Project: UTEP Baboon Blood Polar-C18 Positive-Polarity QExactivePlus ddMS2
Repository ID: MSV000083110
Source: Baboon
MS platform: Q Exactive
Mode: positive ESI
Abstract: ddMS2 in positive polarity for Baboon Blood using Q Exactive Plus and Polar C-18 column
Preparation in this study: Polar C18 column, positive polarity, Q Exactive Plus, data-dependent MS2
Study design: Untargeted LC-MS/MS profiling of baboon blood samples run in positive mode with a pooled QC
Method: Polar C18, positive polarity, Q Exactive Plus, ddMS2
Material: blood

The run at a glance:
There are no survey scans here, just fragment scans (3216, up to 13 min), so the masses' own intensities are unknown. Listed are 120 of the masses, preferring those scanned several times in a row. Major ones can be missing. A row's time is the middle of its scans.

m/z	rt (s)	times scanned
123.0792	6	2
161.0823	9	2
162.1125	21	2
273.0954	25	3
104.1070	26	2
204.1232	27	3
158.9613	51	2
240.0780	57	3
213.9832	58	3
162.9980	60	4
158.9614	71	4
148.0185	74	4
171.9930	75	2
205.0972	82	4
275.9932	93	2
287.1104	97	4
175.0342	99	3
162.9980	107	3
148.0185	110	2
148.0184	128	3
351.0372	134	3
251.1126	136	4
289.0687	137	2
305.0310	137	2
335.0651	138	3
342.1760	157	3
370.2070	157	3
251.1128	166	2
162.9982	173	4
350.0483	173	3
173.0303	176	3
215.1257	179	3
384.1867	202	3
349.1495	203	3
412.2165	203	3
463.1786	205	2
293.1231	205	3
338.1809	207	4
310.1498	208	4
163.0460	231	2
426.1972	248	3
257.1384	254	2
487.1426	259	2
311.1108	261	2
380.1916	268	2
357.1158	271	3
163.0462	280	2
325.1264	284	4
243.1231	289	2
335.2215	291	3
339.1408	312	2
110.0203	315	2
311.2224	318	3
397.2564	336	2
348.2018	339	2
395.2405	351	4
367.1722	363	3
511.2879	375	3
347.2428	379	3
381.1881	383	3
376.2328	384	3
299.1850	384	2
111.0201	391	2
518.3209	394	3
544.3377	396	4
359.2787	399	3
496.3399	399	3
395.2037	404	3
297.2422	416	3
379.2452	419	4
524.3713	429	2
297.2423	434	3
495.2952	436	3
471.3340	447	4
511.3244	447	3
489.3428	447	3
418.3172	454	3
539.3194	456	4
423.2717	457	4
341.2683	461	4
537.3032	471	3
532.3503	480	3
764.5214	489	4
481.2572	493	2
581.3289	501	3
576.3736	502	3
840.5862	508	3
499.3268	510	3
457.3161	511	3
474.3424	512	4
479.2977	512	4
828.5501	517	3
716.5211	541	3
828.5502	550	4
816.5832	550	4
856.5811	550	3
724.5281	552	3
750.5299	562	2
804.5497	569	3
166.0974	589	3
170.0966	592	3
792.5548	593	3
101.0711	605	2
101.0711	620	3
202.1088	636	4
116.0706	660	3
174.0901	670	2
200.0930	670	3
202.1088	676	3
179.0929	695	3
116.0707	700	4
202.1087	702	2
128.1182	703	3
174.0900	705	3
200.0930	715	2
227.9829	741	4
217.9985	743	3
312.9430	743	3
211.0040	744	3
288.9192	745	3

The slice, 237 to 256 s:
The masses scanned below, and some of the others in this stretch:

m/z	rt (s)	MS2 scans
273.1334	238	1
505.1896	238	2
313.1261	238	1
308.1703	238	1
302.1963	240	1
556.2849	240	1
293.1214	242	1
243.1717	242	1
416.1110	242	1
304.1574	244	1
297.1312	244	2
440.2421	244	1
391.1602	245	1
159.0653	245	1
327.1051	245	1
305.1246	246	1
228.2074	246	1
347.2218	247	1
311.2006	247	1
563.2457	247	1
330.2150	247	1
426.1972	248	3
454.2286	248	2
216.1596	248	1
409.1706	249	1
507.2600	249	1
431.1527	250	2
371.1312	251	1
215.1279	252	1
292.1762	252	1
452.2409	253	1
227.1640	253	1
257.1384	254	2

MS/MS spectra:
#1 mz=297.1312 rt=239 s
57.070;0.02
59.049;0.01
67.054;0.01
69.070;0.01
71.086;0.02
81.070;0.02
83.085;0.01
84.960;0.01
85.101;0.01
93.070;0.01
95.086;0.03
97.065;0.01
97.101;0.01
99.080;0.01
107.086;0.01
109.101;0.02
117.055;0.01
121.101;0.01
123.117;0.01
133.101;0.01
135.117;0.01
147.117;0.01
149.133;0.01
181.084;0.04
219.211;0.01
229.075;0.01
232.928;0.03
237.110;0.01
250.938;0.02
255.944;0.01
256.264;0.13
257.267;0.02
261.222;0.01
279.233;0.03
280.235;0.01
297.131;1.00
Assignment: Ion formula probably C13H22NaO6+.

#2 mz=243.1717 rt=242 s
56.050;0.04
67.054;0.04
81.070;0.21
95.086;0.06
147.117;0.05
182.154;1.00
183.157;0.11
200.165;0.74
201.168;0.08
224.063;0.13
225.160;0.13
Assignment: Mass differences fit H2O to 225.160. By mass alone: 95.086 C7H11+, 81.070 C6H9+. Formula: undetermined. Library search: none.

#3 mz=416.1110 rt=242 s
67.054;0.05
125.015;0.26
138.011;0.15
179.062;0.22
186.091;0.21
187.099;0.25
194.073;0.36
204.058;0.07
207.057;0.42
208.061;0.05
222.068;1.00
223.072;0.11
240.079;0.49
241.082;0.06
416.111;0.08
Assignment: C18H23ClNO8+; most likely C18H22ClNO8 as [M+H]+. No structure assigned.
Annotated peaks: 67.054 C5H7+; 125.015 C7H6Cl+; 138.011 C7H5ClN+; 179.062 C11H12Cl+; 186.091 C12H12NO+; 187.099 C12H13NO+•; 194.073 C11H13ClN+; 204.058 C12H11ClN+; 207.057 C12H12ClO+; 222.068 C12H13ClNO+; 240.079 C12H15ClNO2+; 416.111 precursor
Chance of each structure for C18H22ClNO8 [M+H]+: 0.22 O=C(O)C1OC(ONC2(c3ccccc3Cl)CCCCC2=O)C(O)C(O)C1O (in silico); 0.78 none of these

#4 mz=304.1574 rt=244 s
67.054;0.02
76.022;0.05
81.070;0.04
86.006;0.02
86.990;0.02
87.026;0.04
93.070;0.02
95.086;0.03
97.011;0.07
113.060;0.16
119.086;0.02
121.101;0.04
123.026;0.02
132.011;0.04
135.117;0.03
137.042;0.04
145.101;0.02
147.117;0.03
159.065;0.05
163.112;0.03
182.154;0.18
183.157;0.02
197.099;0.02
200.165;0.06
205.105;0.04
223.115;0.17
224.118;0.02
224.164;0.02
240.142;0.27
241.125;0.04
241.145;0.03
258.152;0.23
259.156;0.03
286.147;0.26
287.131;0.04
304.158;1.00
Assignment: C14H26NO4S+; most likely C14H25NO4S as [M+H]+. No structure assigned.
Annotated peaks: 67.054 C5H7+; 76.022 C2H6NS+; 81.070 C6H9+; 86.006 C3H4NS+; 86.990 C3H3OS+; 87.026 C4H7S+; 93.070 C7H9+; 95.086 C7H11+; 97.011 C5H5S+; 113.060 C6H9O2+; 119.086 C9H11+; 121.101 C9H13+; 123.026 C7H7S+; 132.011 C4H6NO2S+; 135.117 C10H15+; 137.042 C8H9S+; 145.101 C11H13+; 147.117 C11H15+; 159.065 C7H11O4+; 163.112 C11H15O+; 182.154 C11H20NO+; 197.099 C11H17OS+; 200.165 C11H22NO2+; 205.105 C13H17S+; 223.115 C13H19OS+; 224.164 C13H22NO2+; 240.142 C13H22NOS+; 241.125 C13H21O2S+; 258.152 C13H24NO2S+; 286.147 C14H24NO3S+; 287.131 C14H23O4S+; 304.158 precursor
Chance of each structure for C14H25NO4S [M+H]+: 0.16 O=C(O)CCCCCCCCCC1NC(C(=O)O)CS1 (in silico); 0.84 none of these

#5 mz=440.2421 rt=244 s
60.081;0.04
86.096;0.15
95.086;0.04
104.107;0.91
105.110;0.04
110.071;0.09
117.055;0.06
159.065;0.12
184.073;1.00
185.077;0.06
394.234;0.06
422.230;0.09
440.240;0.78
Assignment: Tentatively the lipid PC 11:0 (C19H38NO8P, [M+H]+).
Annotated peaks: 60.081 C3H10N+; 86.096 C5H12N+; 95.086 C7H11+; 104.107 C5H14NO+; 117.055 C5H9O3+; 159.065 C7H11O4+; 184.073 C5H15NO4P+; 394.234 C18H37NO6P+; 422.230 C19H37NO7P+; 440.240 precursor

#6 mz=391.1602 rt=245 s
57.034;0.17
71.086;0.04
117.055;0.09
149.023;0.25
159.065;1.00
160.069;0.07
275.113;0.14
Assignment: Ion formula probably C17H27O10+. This ion alone may not settle the call.
Annotated peaks: 57.034 C3H5O+; 71.086 C5H11+; 117.055 C5H9O3+; 149.023 C8H5O3+; 159.065 C7H11O4+; 275.113 C12H19O7+

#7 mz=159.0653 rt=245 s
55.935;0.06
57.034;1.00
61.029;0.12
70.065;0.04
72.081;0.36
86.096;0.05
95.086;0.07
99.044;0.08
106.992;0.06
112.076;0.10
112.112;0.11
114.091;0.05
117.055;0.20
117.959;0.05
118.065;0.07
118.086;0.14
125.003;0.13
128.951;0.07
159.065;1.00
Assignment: Ion formula C7H11O4+; adduct and structure open. Possibly formed in the source.
Annotated peaks: 57.034 C3H5O+; 61.029 C2H5O2+; 99.044 C5H7O2+; 117.055 C5H9O3+; 159.065 precursor

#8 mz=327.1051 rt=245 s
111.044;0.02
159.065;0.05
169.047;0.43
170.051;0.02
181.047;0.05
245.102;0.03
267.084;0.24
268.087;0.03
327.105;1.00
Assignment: C13H20NaO8+; most likely C13H20O8 as [M+Na]+. No structure assigned. Likely class: Carboxylic acids and derivatives.
Annotated peaks: 111.044 C6H7O2+; 159.065 C7H11O4+; 169.047 C6H10NaO4+; 181.047 C7H10NaO4+; 245.102 C11H17O6+; 267.084 C11H16NaO6+; 327.105 precursor
Chance of each structure for C13H20O8 [M+Na]+: 0.08 CC(=O)OCC(COC(=O)CCCCC(=O)O)OC(C)=O (in silico); 0.07 CC(=O)OCC(COC(C)=O)OC(=O)CCCCC(=O)O (in silico); 0.85 none of these

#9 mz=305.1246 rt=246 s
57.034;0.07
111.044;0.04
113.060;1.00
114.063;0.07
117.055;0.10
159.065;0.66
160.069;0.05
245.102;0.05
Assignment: C13H21O8+; most likely C13H20O8 as [M+H]+. No structure assigned. This ion alone may not settle the call.
Annotated peaks: 57.034 C3H5O+; 111.044 C6H7O2+; 113.060 C6H9O2+; 117.055 C5H9O3+; 159.065 C7H11O4+; 245.102 C11H17O6+

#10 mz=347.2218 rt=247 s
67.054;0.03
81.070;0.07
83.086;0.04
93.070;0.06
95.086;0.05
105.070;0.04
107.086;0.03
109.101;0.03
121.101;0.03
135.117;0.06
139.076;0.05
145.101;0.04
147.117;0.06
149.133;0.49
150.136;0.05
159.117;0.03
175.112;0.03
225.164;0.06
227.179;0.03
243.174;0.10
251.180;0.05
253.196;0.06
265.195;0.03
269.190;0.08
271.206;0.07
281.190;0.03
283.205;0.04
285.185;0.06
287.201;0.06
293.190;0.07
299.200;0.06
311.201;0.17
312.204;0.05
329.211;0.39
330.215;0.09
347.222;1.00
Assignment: Ion formula C21H31O4+; adduct and structure open. Likely class: Steroids and steroid derivatives.
Annotated peaks: 67.054 C5H7+; 81.070 C6H9+; 83.086 C6H11+; 93.070 C7H9+; 95.086 C7H11+; 105.070 C8H9+; 107.086 C8H11+; 109.101 C8H13+; 121.101 C9H13+; 135.117 C10H15+; 139.076 C8H11O2+; 145.101 C11H13+; 147.117 C11H15+; 149.133 C11H17+; 159.117 C12H15+; 175.112 C12H15O+; 225.164 C17H21+; 227.179 C17H23+; 243.174 C17H23O+; 251.180 C19H23+; 253.196 C19H25+; 265.195 C20H25+; 269.190 C19H25O+; 271.206 C19H27O+; 281.190 C20H25O+; 283.205 C20H27O+; 285.185 C19H25O2+; 287.201 C19H27O2+; 293.190 C21H25O+; 299.200 C20H27O2+; 311.201 C21H27O2+; 329.211 C21H29O3+; 347.222 precursor

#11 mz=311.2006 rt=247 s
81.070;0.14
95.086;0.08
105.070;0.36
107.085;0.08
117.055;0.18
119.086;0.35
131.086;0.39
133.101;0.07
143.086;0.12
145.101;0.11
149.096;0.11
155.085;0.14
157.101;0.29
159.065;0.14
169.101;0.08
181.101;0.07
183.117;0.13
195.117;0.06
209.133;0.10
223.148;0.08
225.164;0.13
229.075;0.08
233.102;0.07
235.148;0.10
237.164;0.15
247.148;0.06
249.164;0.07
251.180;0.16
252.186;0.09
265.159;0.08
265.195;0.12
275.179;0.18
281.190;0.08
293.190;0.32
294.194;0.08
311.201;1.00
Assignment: Ion formula C21H27O2+; adduct and structure open.
Annotated peaks: 81.070 C6H9+; 95.086 C7H11+; 105.070 C8H9+; 107.085 C8H11+; 119.086 C9H11+; 131.086 C10H11+; 133.101 C10H13+; 143.086 C11H11+; 145.101 C11H13+; 149.096 C10H13O+; 155.085 C12H11+; 157.101 C12H13+; 169.101 C13H13+; 181.101 C14H13+; 183.117 C14H15+; 195.117 C15H15+; 209.133 C16H17+; 223.148 C17H19+; 225.164 C17H21+; 235.148 C18H19+; 237.164 C18H21+; 247.148 C19H19+; 249.164 C19H21+; 251.180 C19H23+; 265.159 C19H21O+; 265.195 C20H25+; 275.179 C21H23+; 281.190 C20H25O+; 293.190 C21H25O+; 311.201 precursor

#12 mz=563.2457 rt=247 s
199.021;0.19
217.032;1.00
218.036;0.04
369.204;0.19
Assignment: C27H40NaO11+; most likely C27H40O11 as [M+Na]+. No structure assigned.
Annotated peaks: 199.021 C6H8NaO6+; 217.032 C6H10NaO7+; 369.204 C21H30NaO4+

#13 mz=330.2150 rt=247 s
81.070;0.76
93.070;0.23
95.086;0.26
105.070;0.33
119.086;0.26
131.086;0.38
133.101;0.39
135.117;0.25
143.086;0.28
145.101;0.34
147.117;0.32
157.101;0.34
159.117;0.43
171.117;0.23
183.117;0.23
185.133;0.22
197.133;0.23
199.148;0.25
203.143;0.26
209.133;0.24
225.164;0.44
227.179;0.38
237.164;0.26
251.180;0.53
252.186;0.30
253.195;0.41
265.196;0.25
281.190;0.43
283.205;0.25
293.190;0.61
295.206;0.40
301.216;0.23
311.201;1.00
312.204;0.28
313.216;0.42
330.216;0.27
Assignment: By mass alone: 159.117 C12H15+, 147.117 C11H15+, 145.101 C11H13+, 135.117 C10H15+, 133.101 C10H13+, 131.086 C10H11+, 119.086 C9H11+, 105.070 C8H9+, 95.086 C7H11+, 93.070 C7H9+, 81.070 C6H9+. Formula: undetermined. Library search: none.

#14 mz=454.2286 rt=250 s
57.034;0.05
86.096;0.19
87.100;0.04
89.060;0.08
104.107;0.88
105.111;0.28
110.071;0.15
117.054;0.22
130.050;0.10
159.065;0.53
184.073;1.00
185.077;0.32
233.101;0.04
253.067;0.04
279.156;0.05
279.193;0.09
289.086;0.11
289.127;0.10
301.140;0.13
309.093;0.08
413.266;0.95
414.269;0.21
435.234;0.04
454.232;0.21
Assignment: By mass alone: 159.065 C7H11O4+, 130.050 C5H8NO3+, 117.054 C5H9O3+, 110.071 C5H8N3+, 104.107 C5H14NO+, 89.060 C4H9O2+, 86.096 C5H12N+. Possible markers: 104.107 (choline). Formula: undetermined. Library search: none.

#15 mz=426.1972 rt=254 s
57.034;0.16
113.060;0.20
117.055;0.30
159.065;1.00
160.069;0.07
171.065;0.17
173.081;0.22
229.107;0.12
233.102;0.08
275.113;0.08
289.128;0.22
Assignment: C17H32NO11+; most likely C17H28O11 as [M+NH4]+. No structure assigned.
Annotated peaks: 57.034 C3H5O+; 113.060 C6H9O2+; 117.055 C5H9O3+; 159.065 C7H11O4+; 171.065 C8H11O4+; 173.081 C8H13O4+; 229.107 C11H17O5+; 233.102 C10H17O6+; 275.113 C12H19O7+; 289.128 C13H21O7+

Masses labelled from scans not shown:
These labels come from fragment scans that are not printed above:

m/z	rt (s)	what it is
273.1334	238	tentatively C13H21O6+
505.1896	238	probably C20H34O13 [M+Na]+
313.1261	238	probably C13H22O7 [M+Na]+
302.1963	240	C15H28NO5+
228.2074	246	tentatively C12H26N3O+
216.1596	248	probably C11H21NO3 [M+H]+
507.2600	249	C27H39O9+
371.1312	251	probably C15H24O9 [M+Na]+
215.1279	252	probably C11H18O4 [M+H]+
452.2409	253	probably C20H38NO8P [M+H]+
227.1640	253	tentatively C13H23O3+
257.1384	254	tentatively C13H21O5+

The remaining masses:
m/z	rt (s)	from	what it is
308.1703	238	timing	probably [M+NH4]+ of the molecule that gives 313.1261 (C13H22O7)
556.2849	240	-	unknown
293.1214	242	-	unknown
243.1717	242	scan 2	unknown
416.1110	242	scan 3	probably C18H22ClNO8 [M+H]+
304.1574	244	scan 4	probably C14H25NO4S [M+H]+
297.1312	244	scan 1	tentatively C13H22NaO6+
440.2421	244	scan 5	tentatively PC 11:0, C19H38NO8P [M+H]+
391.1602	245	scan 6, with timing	probably [M+H-H2O]+ of the molecule that gives 426.1972 (C17H28O11)
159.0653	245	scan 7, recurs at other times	C7H11O4+ (perhaps background, or a peak's tail)
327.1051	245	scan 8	probably C13H20O8 [M+Na]+
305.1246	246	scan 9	probably C13H20O8 [M+H]+
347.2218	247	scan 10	C21H31O4+
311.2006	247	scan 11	C21H27O2+
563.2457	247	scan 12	probably C27H40O11 [M+Na]+
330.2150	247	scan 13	unknown
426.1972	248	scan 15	probably C17H28O11 [M+NH4]+
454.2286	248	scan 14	unknown
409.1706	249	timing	probably [M+H]+ of the molecule that gives 426.1972 (C17H28O11)
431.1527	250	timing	probably [M+Na]+ of the molecule that gives 426.1972 (C17H28O11)
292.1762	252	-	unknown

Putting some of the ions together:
- At 238 s, 2 masses probably come from one molecule, C13H22O7: 313.1261 [M+Na]+ and 308.1703 [M+NH4]+.
- At 248 s, 4 masses probably come from one molecule, C17H28O11: 426.1972 [M+NH4]+, 409.1706 [M+H]+, 431.1527 [M+Na]+ and 391.1602 [M+H-H2O]+.